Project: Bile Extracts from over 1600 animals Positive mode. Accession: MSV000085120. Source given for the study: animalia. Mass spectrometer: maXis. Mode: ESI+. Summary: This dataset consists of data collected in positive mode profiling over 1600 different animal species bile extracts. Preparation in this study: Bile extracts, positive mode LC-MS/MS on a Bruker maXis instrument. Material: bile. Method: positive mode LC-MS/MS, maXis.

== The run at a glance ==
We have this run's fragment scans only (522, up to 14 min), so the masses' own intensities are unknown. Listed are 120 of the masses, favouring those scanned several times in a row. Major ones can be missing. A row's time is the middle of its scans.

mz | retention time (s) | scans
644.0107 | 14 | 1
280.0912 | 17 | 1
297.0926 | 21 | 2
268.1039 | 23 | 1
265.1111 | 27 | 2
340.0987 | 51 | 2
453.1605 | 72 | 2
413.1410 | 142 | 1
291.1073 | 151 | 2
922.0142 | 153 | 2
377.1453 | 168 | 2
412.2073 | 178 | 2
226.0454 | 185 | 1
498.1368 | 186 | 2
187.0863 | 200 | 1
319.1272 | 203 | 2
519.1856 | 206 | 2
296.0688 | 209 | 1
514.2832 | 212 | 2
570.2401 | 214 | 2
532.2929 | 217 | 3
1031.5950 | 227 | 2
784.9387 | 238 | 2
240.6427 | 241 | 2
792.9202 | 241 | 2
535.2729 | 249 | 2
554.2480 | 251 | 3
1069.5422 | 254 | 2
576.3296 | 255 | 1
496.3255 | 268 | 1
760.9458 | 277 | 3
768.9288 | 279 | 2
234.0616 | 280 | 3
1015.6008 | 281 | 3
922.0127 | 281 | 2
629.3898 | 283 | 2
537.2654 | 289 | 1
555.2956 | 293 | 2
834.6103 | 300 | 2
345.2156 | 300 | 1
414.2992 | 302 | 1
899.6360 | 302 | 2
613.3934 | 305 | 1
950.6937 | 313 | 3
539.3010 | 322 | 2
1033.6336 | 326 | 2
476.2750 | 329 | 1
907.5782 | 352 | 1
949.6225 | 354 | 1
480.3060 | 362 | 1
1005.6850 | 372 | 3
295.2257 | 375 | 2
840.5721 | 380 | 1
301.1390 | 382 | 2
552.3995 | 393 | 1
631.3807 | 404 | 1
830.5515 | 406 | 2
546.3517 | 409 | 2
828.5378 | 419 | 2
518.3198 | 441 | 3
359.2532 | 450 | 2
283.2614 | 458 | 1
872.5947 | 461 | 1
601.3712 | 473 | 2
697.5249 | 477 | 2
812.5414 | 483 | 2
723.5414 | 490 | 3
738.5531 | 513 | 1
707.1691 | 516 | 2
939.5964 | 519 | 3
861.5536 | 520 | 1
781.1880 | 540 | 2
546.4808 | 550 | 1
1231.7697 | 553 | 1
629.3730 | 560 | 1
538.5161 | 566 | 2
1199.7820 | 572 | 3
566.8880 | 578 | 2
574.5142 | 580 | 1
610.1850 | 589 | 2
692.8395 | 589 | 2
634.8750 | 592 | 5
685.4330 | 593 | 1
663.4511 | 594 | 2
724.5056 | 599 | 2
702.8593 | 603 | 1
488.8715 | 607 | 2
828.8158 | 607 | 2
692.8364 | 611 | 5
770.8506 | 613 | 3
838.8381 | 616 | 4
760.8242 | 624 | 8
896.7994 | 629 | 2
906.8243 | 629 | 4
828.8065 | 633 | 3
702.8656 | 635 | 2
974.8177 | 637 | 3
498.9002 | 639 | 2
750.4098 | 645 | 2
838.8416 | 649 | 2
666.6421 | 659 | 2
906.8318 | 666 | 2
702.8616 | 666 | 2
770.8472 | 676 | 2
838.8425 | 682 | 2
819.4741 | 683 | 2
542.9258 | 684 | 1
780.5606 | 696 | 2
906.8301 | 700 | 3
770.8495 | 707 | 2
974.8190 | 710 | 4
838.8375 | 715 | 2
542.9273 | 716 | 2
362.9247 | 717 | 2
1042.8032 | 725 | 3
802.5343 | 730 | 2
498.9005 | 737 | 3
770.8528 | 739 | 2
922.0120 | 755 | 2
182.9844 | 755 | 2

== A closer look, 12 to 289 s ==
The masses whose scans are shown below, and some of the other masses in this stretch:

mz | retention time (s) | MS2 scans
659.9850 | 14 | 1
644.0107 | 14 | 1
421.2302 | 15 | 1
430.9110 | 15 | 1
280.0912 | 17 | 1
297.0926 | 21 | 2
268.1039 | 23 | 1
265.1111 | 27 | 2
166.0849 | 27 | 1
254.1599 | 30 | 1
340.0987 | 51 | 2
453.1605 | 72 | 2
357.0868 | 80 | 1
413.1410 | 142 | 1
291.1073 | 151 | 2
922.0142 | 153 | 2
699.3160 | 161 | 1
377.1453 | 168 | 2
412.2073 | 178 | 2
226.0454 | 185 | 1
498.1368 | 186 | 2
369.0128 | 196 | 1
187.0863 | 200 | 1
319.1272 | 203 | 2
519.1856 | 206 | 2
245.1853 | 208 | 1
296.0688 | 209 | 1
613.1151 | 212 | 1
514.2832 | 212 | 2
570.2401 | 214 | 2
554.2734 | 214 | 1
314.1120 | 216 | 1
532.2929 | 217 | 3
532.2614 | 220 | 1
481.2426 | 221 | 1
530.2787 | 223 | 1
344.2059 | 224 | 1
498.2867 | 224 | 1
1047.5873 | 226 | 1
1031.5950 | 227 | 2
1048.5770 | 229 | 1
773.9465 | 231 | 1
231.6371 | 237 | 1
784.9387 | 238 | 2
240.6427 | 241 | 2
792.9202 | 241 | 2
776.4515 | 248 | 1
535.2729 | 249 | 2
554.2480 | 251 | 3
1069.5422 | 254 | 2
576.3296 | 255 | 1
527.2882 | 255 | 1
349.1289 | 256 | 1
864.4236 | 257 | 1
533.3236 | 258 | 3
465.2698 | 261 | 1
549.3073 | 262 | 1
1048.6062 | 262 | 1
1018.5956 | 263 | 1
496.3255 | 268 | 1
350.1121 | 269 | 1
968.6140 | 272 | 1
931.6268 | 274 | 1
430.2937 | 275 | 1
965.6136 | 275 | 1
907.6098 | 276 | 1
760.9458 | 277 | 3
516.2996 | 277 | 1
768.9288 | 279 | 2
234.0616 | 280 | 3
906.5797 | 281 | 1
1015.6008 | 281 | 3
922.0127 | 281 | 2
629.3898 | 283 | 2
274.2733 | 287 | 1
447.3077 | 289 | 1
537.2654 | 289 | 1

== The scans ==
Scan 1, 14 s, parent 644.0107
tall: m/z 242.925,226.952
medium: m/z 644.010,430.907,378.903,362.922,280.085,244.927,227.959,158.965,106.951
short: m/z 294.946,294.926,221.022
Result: Reads as inorganic or metal-containing ion. Estimated probability 0.80.

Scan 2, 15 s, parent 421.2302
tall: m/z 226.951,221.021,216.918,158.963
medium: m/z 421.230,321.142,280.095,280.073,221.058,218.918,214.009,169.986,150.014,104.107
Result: Tentative composition C18H39NaO7P+. Some main peaks are unassigned, so the spectrum may be mixed.

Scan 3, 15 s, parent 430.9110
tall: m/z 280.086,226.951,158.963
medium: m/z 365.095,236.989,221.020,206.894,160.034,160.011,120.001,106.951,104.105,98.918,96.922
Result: Reads as salt cluster ion. This scan alone may not settle the call. Estimated probability 0.93.

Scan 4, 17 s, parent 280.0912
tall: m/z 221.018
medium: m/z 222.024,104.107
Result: [M+Na]+ of C8H20NO6P, probably Glycero-3-phosphocholine, C[N+](C)(C)CCOP(=O)([O-])OCC(O)CO. Estimated probability 0.77.
Candidates for C8H20NO6P [M+Na]+, with the chance of each: Glycero-3-phosphocholine, C[N+](C)(C)CCOP(=O)([O-])OCC(O)CO: 0.77 | something else: 0.23
Peak formulas, by exact mass: 104.107: C5H14NO+ choline | 221.018: C5H11NaO6P+

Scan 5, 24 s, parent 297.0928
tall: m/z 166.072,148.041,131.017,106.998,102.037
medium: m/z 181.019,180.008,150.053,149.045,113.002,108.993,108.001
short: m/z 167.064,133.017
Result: Ranked ion formulas (unconfirmed): C10H21N2O4S2+ 0.09.

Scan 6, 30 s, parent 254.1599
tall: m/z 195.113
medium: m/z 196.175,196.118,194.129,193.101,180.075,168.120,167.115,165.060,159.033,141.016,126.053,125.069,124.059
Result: [M+H]+ of C11H19N5O2; a weak lead is Verpacamide A, NC(N)=NCCCC1NC(=O)C2CCCN2C1=O or something close to it. Estimated probability 0.67.
Peak formulas, by exact mass: 180.075: C8H10N3O2+ | 194.129: C10H16N3O+ | 195.113: C10H15N2O2+

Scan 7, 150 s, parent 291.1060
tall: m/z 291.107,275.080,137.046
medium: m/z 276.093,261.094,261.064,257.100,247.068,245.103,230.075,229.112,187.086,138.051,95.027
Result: Tentative composition C13H15N4O4+.

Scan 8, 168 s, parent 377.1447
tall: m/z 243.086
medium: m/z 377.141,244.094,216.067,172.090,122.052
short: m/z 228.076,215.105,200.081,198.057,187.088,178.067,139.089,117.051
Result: Tentatively Riboflavin, Cc1cc2nc3c(=O)[nH]c(=O)nc-3n(CC(O)C(O)C(O)CO)c2cc1C (C17H20N4O6, [M+H]+). Estimated probability 0.58.
Candidates for C17H20N4O6 [M+H]+, with the chance of each: Riboflavin, Cc1cc2nc3c(=O)[nH]c(=O)nc-3n(CC(O)C(O)C(O)CO)c2cc1C: 0.58 | Cc1ccc2c(nc3c(=O)[nH]c(=O)nc-3n2CC(O)C(O)C(O)CO)c1C: 0.20 | something else: 0.22
Peak formulas, by exact mass: 200.081: C11H10N3O+ | 228.076: C12H10N3O2+ | 377.141: C17H21N4O6+ precursor

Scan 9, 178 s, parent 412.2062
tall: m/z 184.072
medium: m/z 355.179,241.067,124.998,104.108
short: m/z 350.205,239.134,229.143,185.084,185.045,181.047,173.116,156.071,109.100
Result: Tentatively the lipid LPC 9:1;O (C17H34NO8P, [M+H]+). This scan alone may not settle the call. Estimated probability 0.85.
Peak formulas, by exact mass: 104.108: C5H14NO+ | 109.100: C8H13+ | 124.998: C2H6O4P+ | 173.116: C9H17O3+ | 184.072: C5H15NO4P+ | 229.143: C12H21O4+

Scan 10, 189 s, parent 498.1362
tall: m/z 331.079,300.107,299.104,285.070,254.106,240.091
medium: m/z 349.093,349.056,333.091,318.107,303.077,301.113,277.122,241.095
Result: Ranked ion formulas (unconfirmed): C25H24NO10+ 0.18; C20H24N3O12+ 0.08.

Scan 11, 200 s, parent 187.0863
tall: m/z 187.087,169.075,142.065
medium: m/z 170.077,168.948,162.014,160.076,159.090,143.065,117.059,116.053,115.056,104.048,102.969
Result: Likely formula C11H10N2O ([M+H]+, ion C11H11N2O+). This scan alone may not settle the call. Estimated probability 0.88.
Candidates for C11H10N2O [M+H]+, with the chance of each: Cc1cnc(-c2ccc(O)cc2)cn1 (in silico): 0.07 | 4-(6-methylpyrazin-2-yl)phenol, Cc1cncc(-c2ccc(O)cc2)n1: 0.05 | something else: 0.88
Peak formulas, by exact mass: 104.048: C7H6N+ | 142.065: C10H8N+ | 159.090: C10H11N2+ | 160.076: C10H10NO+ | 169.075: C11H9N2+ | 187.087: C11H11N2O+ precursor

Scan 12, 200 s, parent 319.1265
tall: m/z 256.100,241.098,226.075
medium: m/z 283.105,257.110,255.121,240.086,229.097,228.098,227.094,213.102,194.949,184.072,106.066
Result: Tentative composition C16H19N2O5+. Another ion of the same compound would help confirm this. Estimated probability 0.76.
Peak formulas, by exact mass: 106.066: C7H8N+ | 213.102: C13H13N2O+ | 229.097: C13H13N2O2+ | 240.086: C11H14NO5+ | 241.098: C14H13N2O2+ | 283.105: C16H15N2O3+

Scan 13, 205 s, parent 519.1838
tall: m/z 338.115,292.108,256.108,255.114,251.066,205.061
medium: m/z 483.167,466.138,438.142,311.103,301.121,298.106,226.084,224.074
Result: Not annotated.

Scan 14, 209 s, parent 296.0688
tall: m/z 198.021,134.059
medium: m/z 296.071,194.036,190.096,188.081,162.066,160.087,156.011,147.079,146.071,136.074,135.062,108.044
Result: C12H13N3O4S, seen as [M+H]+. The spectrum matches Acetyl-sulfamethoxazole, CC(=O)Nc1ccc(S(=O)(=O)Nc2cc(C)on2)cc1 (MSI level 2).
Peak formulas, by exact mass: 108.044: C6H6NO+ | 134.059: C8H8NO+ | 136.074: C8H10NO+ | 146.071: C8H8N3+ | 156.011: C6H6NO2S+ | 160.087: C9H10N3+ | 162.066: C8H8N3O+ | 188.081: C10H10N3O+ | 190.096: C10H12N3O+ | 194.036: C8H8N3OS+ | 198.021: C8H8NO3S+ | 296.071: C12H14N3O4S+ precursor

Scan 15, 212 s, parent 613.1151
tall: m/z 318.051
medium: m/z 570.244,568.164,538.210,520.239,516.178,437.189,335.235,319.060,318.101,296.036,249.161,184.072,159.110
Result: Elutes with scan 14, and together they fit one molecule, C12H13N3O4S, as [M+H]+ there and [2M+Na]+ here. [2M+Na]+ of C12H13N3O4S, probably Acetyl-sulfamethoxazole, CC(=O)Nc1ccc(S(=O)(=O)Nc2cc(C)on2)cc1. Estimated probability 0.90. Likely class: Benzene and substituted derivatives. Another ion of the same compound would help confirm this.

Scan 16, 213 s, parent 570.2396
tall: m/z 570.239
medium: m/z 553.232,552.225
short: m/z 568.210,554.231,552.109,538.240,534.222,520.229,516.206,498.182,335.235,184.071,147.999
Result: Precursor loses 2 H2O to 534.222, 3 H2O to 516.206.

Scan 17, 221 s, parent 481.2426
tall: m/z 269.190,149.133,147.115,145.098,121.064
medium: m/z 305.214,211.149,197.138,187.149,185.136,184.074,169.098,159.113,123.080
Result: Tentative composition C25H37O9+. Another ion of the same compound would help confirm this. Estimated probability 0.53.
Peak formulas, by exact mass: 121.064: C8H9O+ | 123.080: C8H11O+ | 147.115: C11H15+ | 149.133: C11H17+ | 187.149: C14H19+ | 211.149: C16H19+ | 269.190: C19H25O+

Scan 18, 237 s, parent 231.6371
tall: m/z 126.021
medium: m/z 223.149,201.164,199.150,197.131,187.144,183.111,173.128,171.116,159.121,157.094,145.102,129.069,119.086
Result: Unknown.

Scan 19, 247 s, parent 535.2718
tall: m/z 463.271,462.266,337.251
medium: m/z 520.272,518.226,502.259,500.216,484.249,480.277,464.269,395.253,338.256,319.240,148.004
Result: Tentative composition C27H44NaO7S+. Another ion of the same compound would help confirm this. Estimated probability 0.58.

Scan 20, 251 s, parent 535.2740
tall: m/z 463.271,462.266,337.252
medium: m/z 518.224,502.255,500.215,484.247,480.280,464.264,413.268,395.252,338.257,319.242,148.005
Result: Tentative composition C27H44NaO7S+. Another ion of the same compound would help confirm this. Estimated probability 0.73.
Peak formulas, by exact mass: 395.252: C24H36NaO3+

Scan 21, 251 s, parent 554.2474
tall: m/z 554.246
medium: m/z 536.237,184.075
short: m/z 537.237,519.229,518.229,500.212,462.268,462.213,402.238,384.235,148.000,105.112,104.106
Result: Precursor loses H2O to 536.237, 2 H2O to 518.229, 3 H2O to 500.212. Fragments with one fitting formula: 105.112 C3H13N4+, 104.106 C5H14NO+. Ranked ion formulas (unconfirmed): C27H35F3N3O6+ 0.11.

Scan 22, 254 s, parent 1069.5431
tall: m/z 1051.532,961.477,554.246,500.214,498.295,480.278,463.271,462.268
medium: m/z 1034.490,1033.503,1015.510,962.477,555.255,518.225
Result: Tentative composition C52H90KN2O14S2+. Another ion of the same compound would help confirm this. Estimated probability 0.82.
Peak formulas, by exact mass: 1015.510: C52H84KN2O11S2+ | 1051.532: C52H88KN2O13S2+

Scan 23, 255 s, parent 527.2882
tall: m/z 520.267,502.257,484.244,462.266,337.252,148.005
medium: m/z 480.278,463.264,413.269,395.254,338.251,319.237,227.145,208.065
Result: Tentative composition C27H43O10+. This scan alone may not settle the call.

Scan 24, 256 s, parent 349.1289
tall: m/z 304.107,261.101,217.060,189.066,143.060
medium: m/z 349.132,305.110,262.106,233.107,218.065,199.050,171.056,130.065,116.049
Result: Precursor loses CH3NO to 304.107. Ranked ion formulas (unconfirmed): C19H17N4O3+ 0.58. Under C19H17N4O3+: peaks explained: 304.107 C18H14N3O2+, 261.101 C17H13N2O+, 233.107 C16H13N2+, 217.060 C11H9N2O3+, 199.050 C11H7N2O2+, 189.066 C10H9N2O2+, 171.056 C10H7N2O+, 143.060 C9H7N2+, 130.065 C9H8N+, 116.049 C8H6N+.

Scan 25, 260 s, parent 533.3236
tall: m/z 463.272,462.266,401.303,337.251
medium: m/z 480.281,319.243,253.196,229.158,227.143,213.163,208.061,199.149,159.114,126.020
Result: C26H45NO7S, [M+NH4]+: Taurocholic acid or an isomer (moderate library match). CC(CCC(=O)NCCS(=O)(=O)O)C1CCC2C3C(O)CC4CC(O)CCC4(C)C3CC(O)C12C.
Peak formulas, by exact mass: 126.020: C2H8NO3S+ | 213.163: C16H21+ | 227.143: C16H19O+ | 229.158: C16H21O+ | 462.266: C26H40NO4S+ | 463.272: C23H43O7S+

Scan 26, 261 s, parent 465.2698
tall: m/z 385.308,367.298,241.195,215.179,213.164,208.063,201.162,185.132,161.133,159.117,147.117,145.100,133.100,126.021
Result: Likely formula C26H44O7S ([M+H-2H2O]+, ion C26H41O5S+). Estimated probability 0.85.
Candidates for C26H44O7S [M+H-2H2O]+, with the chance of each: CC(CCC(=O)OCCS(=O)(=O)O)C1CCC2C3C(O)CC4CC(O)CCC4(C)C3CCC12C (in silico): 0.14 | CCOC(=O)CCC(C)C1CCC2C3C(O)CC4CC(OS(=O)(=O)O)CCC4(C)C3CCC12C (in silico): 0.05 | CCC1C(O)C2C3CCC(C(C)CCC(=O)OS(=O)(=O)O)C3(C)CCC2C2(C)CCC(O)CC12: 0.03 | something else: 0.78
Peak formulas, by exact mass: 133.100: C10H13+ | 145.100: C11H13+ | 147.117: C11H15+ | 159.117: C12H15+ | 161.133: C12H17+ | 185.132: C14H17+ | 201.162: C15H21+ | 213.164: C16H21+ | 215.179: C16H23+ | 241.195: C18H25+ | 367.298: C26H39O+ | 385.308: C26H41O2+

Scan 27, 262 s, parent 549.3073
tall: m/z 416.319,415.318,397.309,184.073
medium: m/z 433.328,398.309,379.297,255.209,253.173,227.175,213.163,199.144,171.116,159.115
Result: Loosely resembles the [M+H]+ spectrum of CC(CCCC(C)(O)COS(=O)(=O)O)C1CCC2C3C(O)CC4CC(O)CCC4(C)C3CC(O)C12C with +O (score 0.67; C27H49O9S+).

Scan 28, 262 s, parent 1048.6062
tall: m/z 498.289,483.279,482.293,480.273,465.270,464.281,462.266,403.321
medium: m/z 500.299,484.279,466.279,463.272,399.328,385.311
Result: Elutes with scan 25, and together they fit one molecule, C26H45NO7S, as [M+NH4]+ there and [2M+NH4]+ here. That would make the ion C52H94N3O14S2+.

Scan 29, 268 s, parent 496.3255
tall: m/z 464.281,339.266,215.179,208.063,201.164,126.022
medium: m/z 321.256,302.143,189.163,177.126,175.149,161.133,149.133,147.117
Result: Ion formula C27H46NO7+; adduct and structure open. This scan alone may not settle the call. Estimated probability 0.98.
Peak formulas, by exact mass: 147.117: C11H15+ | 149.133: C11H17+ | 161.133: C12H17+ | 175.149: C13H19+ | 177.126: C12H17O+ | 189.163: C14H21+ | 201.164: C15H21+ | 215.179: C16H23+ | 321.256: C24H33+ | 339.266: C24H35O+

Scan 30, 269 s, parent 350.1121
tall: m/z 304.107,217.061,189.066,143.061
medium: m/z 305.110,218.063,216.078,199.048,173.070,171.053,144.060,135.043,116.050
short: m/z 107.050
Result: Tentative composition C19H16N3O4+. Estimated probability 0.77.
Peak formulas, by exact mass: 107.050: C7H7O+ | 116.050: C8H6N+ | 135.043: C8H7O2+ | 143.061: C9H7N2+ | 171.053: C10H7N2O+ | 173.070: C10H9N2O+ | 189.066: C10H9N2O2+ | 199.048: C11H7N2O2+ | 216.078: C16H10N+ | 217.061: C11H9N2O3+ | 304.107: C18H14N3O2+

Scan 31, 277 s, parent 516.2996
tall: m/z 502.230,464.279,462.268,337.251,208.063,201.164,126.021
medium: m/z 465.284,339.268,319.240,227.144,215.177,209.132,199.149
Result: Ion formula C26H46NO7S+; adduct and structure open. Estimated probability 0.98.
Peak formulas, by exact mass: 126.021: C2H8NO3S+ | 201.164: C15H21+ | 208.063: C7H14NO4S+ | 209.132: C16H17+ | 215.177: C16H23+ | 319.240: C24H31+ | 337.251: C24H33O+ | 462.268: C26H40NO4S+

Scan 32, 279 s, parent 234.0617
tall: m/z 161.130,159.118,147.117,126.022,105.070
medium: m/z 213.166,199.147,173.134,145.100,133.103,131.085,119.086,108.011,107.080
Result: Fragments with one fitting formula: 107.080 C3H11N2O2+.

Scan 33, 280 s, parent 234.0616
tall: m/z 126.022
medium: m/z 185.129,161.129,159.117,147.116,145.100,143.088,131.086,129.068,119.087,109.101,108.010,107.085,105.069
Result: Not annotated.

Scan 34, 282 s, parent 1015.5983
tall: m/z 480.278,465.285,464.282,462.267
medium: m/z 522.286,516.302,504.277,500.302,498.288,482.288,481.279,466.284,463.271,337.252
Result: Tentative composition C54H88NaO16+. Another ion of the same compound would help confirm this. Some main peaks are unassigned, so the spectrum may be mixed.

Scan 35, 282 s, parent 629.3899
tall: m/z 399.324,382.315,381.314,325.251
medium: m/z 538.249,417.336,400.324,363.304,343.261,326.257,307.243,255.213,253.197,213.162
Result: Tentative composition C33H57O11+. This scan alone may not settle the call.

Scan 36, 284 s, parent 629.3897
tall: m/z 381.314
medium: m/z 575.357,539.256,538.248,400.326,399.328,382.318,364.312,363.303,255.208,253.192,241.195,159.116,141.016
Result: Likely formula C33H56O11 ([M+H]+, ion C33H57O11+). Some main peaks are unassigned, so the spectrum may be mixed.

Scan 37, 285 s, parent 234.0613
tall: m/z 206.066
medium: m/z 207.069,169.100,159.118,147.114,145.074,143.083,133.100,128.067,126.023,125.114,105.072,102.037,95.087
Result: Precursor loses CO to 206.066.

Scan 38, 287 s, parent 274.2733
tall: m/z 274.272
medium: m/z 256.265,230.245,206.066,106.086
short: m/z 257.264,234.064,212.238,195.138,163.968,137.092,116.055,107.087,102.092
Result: Likely formula C16H35NO2 ([M+H]+, ion C16H36NO2+). Estimated probability 0.78.
Candidates, with the chance of each: Palmitic acid, CCCCCCCCCCCCCCCC(=O)O as [M+NH4]+: 0.11 | Lauryldiethanolamine, CCCCCCCCCCCCN(CCO)CCO as [M+H]+: 0.07 | something else: 0.82
Peak formulas, by exact mass: 102.092: C5H12NO+ | 106.086: C4H12NO2+ | 212.238: C14H30N+ | 230.245: C14H32NO+ | 256.265: C16H34NO+ | 274.272: C16H36NO2+ precursor

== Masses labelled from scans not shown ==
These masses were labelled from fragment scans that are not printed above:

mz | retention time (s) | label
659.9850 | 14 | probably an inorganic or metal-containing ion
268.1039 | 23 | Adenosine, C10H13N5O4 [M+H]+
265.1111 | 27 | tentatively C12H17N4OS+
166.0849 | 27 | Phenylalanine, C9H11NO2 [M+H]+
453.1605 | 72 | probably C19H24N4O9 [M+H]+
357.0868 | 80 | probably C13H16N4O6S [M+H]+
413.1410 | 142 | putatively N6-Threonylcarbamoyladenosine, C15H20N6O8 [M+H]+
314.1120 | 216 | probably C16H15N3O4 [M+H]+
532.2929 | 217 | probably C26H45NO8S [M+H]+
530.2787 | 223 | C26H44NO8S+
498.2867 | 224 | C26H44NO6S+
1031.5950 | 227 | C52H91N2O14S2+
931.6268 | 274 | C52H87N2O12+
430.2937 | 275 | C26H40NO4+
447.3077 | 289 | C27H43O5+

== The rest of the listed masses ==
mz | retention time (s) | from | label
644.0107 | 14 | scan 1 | probably an inorganic or metal-containing ion
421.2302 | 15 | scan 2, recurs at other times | tentatively C18H39NaO7P+ (the spectrum may be mixed) (perhaps background, or a peak's tail)
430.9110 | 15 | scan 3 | probably a salt cluster ion
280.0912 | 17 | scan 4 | likely Glycero-3-phosphocholine, C8H20NO6P [M+Na]+
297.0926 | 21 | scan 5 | no label
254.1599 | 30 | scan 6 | tentatively Verpacamide A or an isomer, C11H19N5O2 [M+H]+
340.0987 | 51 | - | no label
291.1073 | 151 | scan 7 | tentatively C13H15N4O4+
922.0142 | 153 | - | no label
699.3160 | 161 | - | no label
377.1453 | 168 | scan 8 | tentatively Riboflavin, C17H20N4O6 [M+H]+
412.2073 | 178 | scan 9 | tentatively LPC 9:1;O, C17H34NO8P [M+H]+
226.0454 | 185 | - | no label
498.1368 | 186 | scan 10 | no label
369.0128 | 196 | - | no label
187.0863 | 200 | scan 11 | probably C11H10N2O [M+H]+
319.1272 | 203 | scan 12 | tentatively C16H19N2O5+
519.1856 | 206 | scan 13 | no label
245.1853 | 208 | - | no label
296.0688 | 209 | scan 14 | putatively Acetyl-sulfamethoxazole, C12H13N3O4S [M+H]+
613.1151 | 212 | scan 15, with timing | probably [2M+Na]+ of the molecule that gives 296.0688 (putatively Acetyl-sulfamethoxazole)
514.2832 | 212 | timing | probably [M+H-H2O]+ of the molecule that gives 532.2929 (C26H45NO8S)
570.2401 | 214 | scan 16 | no label
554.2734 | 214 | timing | probably [M+Na]+ of the molecule that gives 532.2929 (C26H45NO8S)
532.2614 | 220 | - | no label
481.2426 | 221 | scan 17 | tentatively C25H37O9+
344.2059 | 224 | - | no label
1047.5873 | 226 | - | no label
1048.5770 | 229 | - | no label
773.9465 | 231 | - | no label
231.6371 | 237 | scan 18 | no label
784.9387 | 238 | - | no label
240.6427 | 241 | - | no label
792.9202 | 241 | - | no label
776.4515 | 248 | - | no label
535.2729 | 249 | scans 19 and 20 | tentatively C27H44NaO7S+
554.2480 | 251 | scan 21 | no label
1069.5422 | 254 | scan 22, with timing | probably [2M+K]+ of the molecule that gives 533.3236 (tentatively Taurocholic acid or an isomer)
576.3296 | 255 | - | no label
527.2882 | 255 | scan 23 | tentatively C27H43O10+
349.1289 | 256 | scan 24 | no label
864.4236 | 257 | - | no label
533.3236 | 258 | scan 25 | tentatively Taurocholic acid or an isomer, C26H45NO7S [M+NH4]+
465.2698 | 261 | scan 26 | probably C26H44O7S [M+H-2H2O]+
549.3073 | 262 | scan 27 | no label
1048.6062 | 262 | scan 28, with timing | probably [2M+NH4]+ of the molecule that gives 533.3236 (tentatively Taurocholic acid or an isomer)
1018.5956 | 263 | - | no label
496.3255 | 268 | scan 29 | probably C27H46NO7+
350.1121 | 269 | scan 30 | tentatively C19H16N3O4+
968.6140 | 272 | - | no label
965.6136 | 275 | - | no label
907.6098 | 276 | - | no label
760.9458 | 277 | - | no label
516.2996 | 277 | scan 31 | C26H46NO7S+
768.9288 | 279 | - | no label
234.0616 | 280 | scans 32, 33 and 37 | no label
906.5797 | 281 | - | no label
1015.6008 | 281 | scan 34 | tentatively C54H88NaO16+ (the spectrum may be mixed)
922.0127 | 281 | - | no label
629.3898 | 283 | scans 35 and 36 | probably C33H56O11 [M+H]+ (the spectrum may be mixed)
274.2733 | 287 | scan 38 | probably C16H35NO2 [M+H]+
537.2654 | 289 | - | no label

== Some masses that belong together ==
- At 209 s, 2 masses probably come from one molecule, putatively Acetyl-sulfamethoxazole (C12H13N3O4S): 296.0688 [M+H]+ and 613.1151 [2M+Na]+.
- At 217 s, 3 masses probably come from one molecule, C26H45NO8S: 532.2929 [M+H]+, 554.2734 [M+Na]+ and 514.2832 [M+H-H2O]+.
- At 258 s, 3 masses probably come from one molecule, tentatively Taurocholic acid or an isomer (C26H45NO7S): 533.3236 [M+NH4]+, 1048.6062 [2M+NH4]+ and 1069.5422 [2M+K]+.